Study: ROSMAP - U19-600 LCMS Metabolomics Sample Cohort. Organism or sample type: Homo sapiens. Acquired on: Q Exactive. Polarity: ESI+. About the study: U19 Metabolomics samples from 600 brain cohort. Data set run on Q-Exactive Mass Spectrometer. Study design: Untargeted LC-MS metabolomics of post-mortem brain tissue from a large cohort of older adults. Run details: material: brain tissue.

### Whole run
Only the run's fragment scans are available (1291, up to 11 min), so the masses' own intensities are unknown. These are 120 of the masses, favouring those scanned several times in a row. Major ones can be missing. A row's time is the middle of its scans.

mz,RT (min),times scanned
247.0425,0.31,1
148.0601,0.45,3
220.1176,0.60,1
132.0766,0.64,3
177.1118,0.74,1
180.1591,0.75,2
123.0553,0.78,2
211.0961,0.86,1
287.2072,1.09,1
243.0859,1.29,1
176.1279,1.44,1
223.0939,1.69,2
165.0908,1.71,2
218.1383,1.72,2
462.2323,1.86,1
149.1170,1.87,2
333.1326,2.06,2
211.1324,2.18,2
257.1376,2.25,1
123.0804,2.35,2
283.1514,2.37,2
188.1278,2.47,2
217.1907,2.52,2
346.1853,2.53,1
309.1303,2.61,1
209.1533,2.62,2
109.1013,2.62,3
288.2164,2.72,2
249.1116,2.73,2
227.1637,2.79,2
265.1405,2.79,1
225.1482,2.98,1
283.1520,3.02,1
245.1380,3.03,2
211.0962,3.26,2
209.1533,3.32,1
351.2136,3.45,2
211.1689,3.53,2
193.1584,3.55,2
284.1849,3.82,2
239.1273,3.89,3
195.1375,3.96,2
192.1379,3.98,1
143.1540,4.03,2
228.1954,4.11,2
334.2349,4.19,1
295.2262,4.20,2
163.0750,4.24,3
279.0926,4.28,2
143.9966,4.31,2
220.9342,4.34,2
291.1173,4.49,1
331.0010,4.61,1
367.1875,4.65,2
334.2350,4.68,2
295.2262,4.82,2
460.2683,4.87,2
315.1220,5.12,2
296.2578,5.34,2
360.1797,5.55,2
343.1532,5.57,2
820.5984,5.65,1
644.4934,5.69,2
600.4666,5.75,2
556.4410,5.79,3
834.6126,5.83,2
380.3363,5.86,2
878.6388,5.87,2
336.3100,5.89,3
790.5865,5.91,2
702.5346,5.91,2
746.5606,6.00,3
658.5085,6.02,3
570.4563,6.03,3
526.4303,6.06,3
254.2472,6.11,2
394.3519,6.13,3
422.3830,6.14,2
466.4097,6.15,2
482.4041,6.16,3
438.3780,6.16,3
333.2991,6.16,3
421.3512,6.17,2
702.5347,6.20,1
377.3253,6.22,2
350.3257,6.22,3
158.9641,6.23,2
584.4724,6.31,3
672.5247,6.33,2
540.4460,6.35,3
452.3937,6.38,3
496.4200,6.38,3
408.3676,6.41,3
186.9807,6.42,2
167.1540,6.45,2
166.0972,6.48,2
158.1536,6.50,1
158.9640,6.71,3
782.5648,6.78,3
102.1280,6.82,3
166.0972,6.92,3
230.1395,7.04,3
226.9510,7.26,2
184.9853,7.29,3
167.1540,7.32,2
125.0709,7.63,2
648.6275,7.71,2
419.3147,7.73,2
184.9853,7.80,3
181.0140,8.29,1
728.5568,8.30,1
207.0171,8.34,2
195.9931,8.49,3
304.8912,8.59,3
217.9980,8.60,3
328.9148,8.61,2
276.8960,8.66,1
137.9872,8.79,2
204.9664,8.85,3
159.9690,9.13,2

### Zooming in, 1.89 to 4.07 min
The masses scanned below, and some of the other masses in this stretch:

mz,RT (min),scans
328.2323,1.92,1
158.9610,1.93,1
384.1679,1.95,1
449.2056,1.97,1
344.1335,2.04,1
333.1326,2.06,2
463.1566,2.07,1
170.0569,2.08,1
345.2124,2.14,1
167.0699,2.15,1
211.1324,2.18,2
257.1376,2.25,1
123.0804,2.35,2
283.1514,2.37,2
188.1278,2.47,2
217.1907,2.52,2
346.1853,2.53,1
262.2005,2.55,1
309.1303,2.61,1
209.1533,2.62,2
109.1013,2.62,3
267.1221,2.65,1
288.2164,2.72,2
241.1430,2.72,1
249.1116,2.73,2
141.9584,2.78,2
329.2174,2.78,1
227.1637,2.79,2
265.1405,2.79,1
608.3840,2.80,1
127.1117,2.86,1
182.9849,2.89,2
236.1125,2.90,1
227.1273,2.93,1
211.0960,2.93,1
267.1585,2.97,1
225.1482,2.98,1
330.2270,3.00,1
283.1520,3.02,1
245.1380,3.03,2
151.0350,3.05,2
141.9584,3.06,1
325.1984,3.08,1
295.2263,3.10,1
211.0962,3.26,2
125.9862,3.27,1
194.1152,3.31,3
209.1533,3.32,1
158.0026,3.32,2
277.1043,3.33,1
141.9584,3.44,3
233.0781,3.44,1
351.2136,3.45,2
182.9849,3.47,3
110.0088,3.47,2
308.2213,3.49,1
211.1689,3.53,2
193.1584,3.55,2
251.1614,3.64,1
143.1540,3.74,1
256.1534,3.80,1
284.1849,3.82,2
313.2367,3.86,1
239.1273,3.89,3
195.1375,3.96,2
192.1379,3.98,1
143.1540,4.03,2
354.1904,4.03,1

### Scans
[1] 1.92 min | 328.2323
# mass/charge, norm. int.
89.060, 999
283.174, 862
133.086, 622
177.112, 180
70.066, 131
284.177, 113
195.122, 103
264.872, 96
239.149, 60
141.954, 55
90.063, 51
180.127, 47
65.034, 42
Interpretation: [M+NH4]+ of C14H30O7; best candidate, uncertain: CCOCCOCCOCCOCCOCCOCCO.
Fragment ions: 89.060 C4H9O2+; 133.086 C6H13O3+; 177.112 C8H17O4+; 195.122 C8H19O5+; 239.149 C10H23O6+; 283.174 C12H27O7+
Ranked candidates for C14H30O7 [M+NH4]+: CCOCCOCCOCCOCCOCCOCCO: 0.61; other: 0.39

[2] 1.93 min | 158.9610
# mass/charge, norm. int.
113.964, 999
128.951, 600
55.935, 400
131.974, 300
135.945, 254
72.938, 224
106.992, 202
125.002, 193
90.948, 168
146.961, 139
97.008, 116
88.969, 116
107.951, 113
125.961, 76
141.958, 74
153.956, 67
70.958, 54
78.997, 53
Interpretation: Reads as inorganic or metal-containing ion.

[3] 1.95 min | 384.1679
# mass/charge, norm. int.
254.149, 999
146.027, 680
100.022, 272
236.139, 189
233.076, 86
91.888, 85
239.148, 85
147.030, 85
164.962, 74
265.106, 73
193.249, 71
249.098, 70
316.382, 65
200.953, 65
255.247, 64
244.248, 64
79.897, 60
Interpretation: Best ion formula, uncertain: C15H30NO8S+. A better scan would help confirm this.

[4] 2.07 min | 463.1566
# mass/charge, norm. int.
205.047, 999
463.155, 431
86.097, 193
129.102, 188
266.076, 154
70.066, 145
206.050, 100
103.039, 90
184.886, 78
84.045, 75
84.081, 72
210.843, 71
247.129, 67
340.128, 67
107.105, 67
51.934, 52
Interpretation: Fragments with one fitting formula: 129.102 C6H13N2O+, 103.039 C4H7O3+, 86.097 C5H12N+, 84.081 C5H10N+, 84.045 C4H6NO+. Often a marker: 86.097 (leucine or isoleucine immonium); isomers are possible.

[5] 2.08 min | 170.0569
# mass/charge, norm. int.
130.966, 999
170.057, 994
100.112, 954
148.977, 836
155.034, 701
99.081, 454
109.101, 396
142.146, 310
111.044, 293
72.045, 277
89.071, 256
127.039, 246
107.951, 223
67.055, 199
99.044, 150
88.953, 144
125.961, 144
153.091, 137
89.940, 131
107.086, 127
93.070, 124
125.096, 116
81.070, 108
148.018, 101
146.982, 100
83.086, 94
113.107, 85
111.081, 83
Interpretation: Fragments with one fitting formula: 127.039 C6H7O3+, 111.044 C6H7O2+, 99.081 C6H11O+, 99.044 C5H7O2+, 93.070 C7H9+.

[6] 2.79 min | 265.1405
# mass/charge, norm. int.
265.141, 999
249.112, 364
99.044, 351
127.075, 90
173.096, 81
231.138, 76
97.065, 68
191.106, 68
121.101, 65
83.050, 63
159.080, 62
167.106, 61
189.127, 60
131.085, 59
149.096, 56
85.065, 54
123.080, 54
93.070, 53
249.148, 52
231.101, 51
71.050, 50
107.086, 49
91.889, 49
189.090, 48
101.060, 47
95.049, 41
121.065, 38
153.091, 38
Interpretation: Ion formula C13H22NaO4+; adduct and structure open. Another ion of the same compound would help confirm this.
Fragment ions: 71.050 C4H7O+; 83.050 C5H7O+; 85.065 C5H9O+; 93.070 C7H9+; 95.049 C6H7O+; 97.065 C6H9O+; 99.044 C5H7O2+; 101.060 C5H9O2+; 107.086 C8H11+; 121.065 C8H9O+; 121.101 C9H13+; 123.080 C8H11O+; 127.075 C7H11O2+; 131.085 C10H11+; 149.096 C10H13O+; 153.091 C9H13O2+; 159.080 C11H11O+; 167.106 C10H15O2+; 173.096 C12H13O+; 189.127 C13H17O+; 191.106 C12H15O2+; 265.141 C13H22NaO4+ (precursor)

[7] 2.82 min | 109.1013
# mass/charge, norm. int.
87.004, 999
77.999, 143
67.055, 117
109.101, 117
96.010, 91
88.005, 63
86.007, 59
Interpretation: Ion formula C8H13+; adduct and structure open. A better scan would help confirm this. Some main peaks are unassigned, so the spectrum may be mixed.

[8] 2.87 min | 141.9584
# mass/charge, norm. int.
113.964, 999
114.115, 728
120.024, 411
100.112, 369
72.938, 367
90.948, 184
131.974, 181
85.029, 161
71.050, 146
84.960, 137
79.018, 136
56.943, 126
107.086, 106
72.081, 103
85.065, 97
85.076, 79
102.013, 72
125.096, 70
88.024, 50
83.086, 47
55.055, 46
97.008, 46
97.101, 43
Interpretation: Reads as inorganic or metal-containing ion.

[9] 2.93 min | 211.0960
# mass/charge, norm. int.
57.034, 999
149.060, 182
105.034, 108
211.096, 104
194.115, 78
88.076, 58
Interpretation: C11H15O4+; most likely C11H14O4 as [M+H]+. No structure assigned.
Fragment ions: 57.034 C3H5O+; 105.034 C7H5O+; 149.060 C9H9O2+; 211.096 C11H15O4+ (precursor)

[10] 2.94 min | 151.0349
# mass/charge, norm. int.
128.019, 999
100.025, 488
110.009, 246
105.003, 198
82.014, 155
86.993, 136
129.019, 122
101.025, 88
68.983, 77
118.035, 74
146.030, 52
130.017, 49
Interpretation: Probably not a sample metabolite as such: magnesium adduct ion, MgC5H7N2O2+.

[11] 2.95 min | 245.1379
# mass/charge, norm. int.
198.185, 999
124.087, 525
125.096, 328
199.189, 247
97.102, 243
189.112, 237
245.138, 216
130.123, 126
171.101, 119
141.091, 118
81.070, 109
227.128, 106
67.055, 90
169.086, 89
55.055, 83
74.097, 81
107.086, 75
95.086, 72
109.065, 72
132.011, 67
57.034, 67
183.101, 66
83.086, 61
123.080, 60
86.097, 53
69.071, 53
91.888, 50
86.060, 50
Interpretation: Ion formula C12H21O5+; adduct and structure open.

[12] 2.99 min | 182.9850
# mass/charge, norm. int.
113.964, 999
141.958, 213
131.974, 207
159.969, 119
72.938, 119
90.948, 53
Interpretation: Reads as inorganic or metal-containing ion.

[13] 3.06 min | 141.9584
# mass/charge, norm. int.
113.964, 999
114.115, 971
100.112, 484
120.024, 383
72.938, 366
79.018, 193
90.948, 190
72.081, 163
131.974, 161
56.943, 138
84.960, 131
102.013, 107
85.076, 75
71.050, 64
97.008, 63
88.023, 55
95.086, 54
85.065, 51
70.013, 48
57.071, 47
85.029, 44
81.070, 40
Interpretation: Reads as inorganic or metal-containing ion.

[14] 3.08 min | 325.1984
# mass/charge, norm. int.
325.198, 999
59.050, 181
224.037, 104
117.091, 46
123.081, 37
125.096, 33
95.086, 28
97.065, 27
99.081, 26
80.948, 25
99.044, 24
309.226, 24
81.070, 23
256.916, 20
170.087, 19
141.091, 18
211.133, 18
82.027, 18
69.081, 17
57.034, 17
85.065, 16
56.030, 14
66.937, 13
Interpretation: C16H30NaO5+; most likely C16H30O5 as [M+Na]+. No structure assigned. Another ion of the same compound would help confirm this.
Fragment ions: 57.034 C3H5O+; 59.050 C3H7O+; 81.070 C6H9+; 85.065 C5H9O+; 95.086 C7H11+; 97.065 C6H9O+; 99.044 C5H7O2+; 99.081 C6H11O+; 117.091 C6H13O2+; 123.081 C8H11O+; 125.096 C8H13O+; 141.091 C8H13O2+; 211.133 C12H19O3+; 325.198 C16H30NaO5+ (precursor)

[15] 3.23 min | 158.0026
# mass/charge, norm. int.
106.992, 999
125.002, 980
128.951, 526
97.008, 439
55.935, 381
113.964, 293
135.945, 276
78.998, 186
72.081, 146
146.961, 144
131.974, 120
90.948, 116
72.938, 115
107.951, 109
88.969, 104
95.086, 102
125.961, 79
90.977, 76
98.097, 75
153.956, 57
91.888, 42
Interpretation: No confident match or formula.

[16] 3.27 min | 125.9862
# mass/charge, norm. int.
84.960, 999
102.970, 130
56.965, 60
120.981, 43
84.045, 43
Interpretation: Probably not a sample metabolite as such: calcium adduct ion, CaC3H4NO2+.

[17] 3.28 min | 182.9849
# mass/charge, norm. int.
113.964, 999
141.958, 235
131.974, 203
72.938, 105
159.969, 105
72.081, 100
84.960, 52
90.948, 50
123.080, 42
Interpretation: Reads as inorganic or metal-containing ion.

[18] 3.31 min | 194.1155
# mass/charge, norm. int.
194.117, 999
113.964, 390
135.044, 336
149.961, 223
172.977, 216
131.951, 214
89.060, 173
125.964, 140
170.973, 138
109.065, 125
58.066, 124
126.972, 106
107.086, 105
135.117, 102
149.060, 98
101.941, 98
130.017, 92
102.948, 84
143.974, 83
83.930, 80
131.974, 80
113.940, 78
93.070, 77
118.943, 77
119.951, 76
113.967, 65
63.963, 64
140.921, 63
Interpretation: Reads as inorganic or metal-containing ion. A better scan would help confirm this.

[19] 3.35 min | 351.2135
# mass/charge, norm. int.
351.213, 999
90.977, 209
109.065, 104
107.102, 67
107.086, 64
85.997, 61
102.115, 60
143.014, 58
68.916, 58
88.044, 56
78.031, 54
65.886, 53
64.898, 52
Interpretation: Best ion formula, uncertain: C18H32NaO5+. Another ion of the same compound would help confirm this.

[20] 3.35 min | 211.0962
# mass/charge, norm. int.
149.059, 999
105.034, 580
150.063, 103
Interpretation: Likely 2-(2-Hydroxyethoxy)ethyl benzoate, O=C(OCCOCCO)c1ccccc1 (C11H14O4, [M+H]+).
Fragment ions: 105.034 C7H5O+ benzoyl; 149.059 C9H9O2+ (piece *CCOC(=O)c1ccccc1)
Ranked candidates for C11H14O4 [M+H]+: 2-(2-Hydroxyethoxy)ethyl benzoate, O=C(OCCOCCO)c1ccccc1: 0.76; other: 0.24

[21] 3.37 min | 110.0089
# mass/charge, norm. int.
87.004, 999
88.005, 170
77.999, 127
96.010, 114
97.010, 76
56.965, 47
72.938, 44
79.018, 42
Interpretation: Probably not a sample metabolite as such: magnesium adduct ion, MgC3H4NO2+.

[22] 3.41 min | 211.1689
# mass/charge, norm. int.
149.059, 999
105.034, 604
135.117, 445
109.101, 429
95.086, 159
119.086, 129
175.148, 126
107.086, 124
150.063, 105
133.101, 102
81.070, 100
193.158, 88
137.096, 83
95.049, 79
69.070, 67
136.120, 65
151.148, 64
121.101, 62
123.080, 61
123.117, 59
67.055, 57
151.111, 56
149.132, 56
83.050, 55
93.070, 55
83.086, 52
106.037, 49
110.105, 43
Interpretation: C13H23O2+; most likely C13H22O2 as [M+H]+. No structure assigned.

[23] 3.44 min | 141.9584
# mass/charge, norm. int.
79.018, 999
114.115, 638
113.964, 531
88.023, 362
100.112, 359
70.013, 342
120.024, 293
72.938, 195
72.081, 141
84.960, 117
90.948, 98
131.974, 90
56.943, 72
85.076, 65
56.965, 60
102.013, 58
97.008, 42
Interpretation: Probably not a sample metabolite as such: iron adduct ion, FeC3H4NO2+. A better scan would help confirm this.

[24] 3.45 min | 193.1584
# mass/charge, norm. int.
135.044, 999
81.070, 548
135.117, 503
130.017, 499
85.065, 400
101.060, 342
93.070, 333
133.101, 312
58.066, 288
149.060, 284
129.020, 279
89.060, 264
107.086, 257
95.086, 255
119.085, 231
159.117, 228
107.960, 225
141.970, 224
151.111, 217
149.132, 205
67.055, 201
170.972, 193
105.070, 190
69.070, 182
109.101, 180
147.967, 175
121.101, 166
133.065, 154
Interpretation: Comes out with scan 22, and the two masses fit one molecule, C13H22O2, as [M+H]+ there and [M+H-H2O]+ here. The ion is then C13H21O+.
Fragment ions: 67.055 C5H7+; 69.070 C5H9+; 81.070 C6H9+; 85.065 C5H9O+; 93.070 C7H9+; 95.086 C7H11+; 105.070 C8H9+; 107.086 C8H11+; 109.101 C8H13+; 119.085 C9H11+; 121.101 C9H13+; 133.101 C10H13+; 135.117 C10H15+; 149.132 C11H17+; 151.111 C10H15O+; 159.117 C12H15+
Ranked candidates for C13H20O [M+H]+: beta-ionone, CC(=O)C=CC1=C(C)CCCC1(C)C: 0.10; other: 0.90

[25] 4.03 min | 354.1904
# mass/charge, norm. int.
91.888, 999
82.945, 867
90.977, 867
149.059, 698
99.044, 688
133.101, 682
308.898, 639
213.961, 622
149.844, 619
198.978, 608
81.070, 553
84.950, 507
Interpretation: Best ion formula, uncertain: C18H28NO6+. A better scan would help confirm this.

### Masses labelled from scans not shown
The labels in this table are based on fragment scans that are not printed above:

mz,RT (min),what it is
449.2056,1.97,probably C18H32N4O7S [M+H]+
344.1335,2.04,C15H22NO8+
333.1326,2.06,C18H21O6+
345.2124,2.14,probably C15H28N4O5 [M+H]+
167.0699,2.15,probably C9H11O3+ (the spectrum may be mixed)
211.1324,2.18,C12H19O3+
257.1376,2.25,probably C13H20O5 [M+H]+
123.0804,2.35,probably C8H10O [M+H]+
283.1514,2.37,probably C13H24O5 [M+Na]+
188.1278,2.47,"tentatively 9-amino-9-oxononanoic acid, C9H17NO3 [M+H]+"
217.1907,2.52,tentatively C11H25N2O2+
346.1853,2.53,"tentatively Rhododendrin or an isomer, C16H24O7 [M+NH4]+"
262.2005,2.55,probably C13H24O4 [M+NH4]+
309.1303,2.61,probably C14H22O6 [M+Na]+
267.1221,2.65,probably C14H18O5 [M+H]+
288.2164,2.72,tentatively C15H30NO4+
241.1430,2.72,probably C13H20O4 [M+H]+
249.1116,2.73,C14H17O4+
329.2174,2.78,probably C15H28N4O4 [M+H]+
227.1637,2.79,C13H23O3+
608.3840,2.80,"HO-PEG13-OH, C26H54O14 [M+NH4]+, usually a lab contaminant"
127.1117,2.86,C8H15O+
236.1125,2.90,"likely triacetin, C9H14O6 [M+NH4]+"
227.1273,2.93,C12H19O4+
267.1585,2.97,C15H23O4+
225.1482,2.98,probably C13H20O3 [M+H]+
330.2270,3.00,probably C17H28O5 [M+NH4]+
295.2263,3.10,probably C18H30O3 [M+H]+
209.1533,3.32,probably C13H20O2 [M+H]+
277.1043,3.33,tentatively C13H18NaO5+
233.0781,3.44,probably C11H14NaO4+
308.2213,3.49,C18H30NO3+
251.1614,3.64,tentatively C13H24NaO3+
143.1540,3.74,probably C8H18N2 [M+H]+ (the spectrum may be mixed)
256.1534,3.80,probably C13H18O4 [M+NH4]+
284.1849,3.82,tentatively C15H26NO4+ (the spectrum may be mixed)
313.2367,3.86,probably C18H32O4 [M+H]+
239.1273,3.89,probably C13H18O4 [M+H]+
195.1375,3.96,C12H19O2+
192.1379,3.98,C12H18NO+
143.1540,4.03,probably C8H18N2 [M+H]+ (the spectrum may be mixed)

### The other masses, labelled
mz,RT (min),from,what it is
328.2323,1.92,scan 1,"tentatively CCOCCOCCOCCOCCOCCOCCO, C14H30O7 [M+NH4]+, usually a lab contaminant"
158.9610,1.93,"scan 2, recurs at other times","probably an inorganic or metal-containing ion (perhaps background, or a peak's tail)"
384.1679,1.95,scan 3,tentatively C15H30NO8S+
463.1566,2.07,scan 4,unknown
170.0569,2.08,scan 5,unknown
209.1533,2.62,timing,probably [M+H-2H2O]+ of the molecule that gives 262.2005 (C13H24O4)
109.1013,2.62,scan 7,probably C8H13+ (the spectrum may be mixed)
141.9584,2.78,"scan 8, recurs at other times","probably an inorganic or metal-containing ion (perhaps background, or a peak's tail)"
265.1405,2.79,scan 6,probably C13H22NaO4+
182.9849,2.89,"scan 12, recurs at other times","probably an inorganic or metal-containing ion (perhaps background, or a peak's tail)"
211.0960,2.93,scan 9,probably C11H14O4 [M+H]+
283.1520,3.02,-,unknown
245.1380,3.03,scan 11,probably C12H21O5+
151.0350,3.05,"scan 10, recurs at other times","probably a magnesium adduct ion (perhaps background, or a peak's tail)"
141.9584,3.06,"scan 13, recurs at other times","probably an inorganic or metal-containing ion (perhaps background, or a peak's tail)"
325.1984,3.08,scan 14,probably C16H30O5 [M+Na]+
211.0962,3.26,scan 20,"likely 2-(2-Hydroxyethoxy)ethyl benzoate, C11H14O4 [M+H]+, usually a lab contaminant"
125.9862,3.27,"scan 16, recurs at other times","probably a calcium adduct ion (perhaps background, or a peak's tail)"
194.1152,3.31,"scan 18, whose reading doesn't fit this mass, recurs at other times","unknown (perhaps background, or a peak's tail)"
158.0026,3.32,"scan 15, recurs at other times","unknown (perhaps background, or a peak's tail)"
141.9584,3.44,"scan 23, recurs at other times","probably an iron adduct ion (perhaps background, or a peak's tail)"
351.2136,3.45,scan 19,tentatively C18H32NaO5+
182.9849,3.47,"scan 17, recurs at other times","probably an inorganic or metal-containing ion (perhaps background, or a peak's tail)"
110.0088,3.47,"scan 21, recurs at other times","probably a magnesium adduct ion (perhaps background, or a peak's tail)"
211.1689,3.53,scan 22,probably C13H22O2 [M+H]+
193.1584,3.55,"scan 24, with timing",probably [M+H-H2O]+ of the molecule that gives 211.1689 (C13H22O2)
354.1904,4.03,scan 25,tentatively C18H28NO6+

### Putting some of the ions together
- At 2.55 min, 2 masses probably come from one molecule, C13H24O4: 262.2005 [M+NH4]+ and 209.1533 [M+H-2H2O]+.
- At 3.53 min, 2 masses probably come from one molecule, C13H22O2: 211.1689 [M+H]+ and 193.1584 [M+H-H2O]+.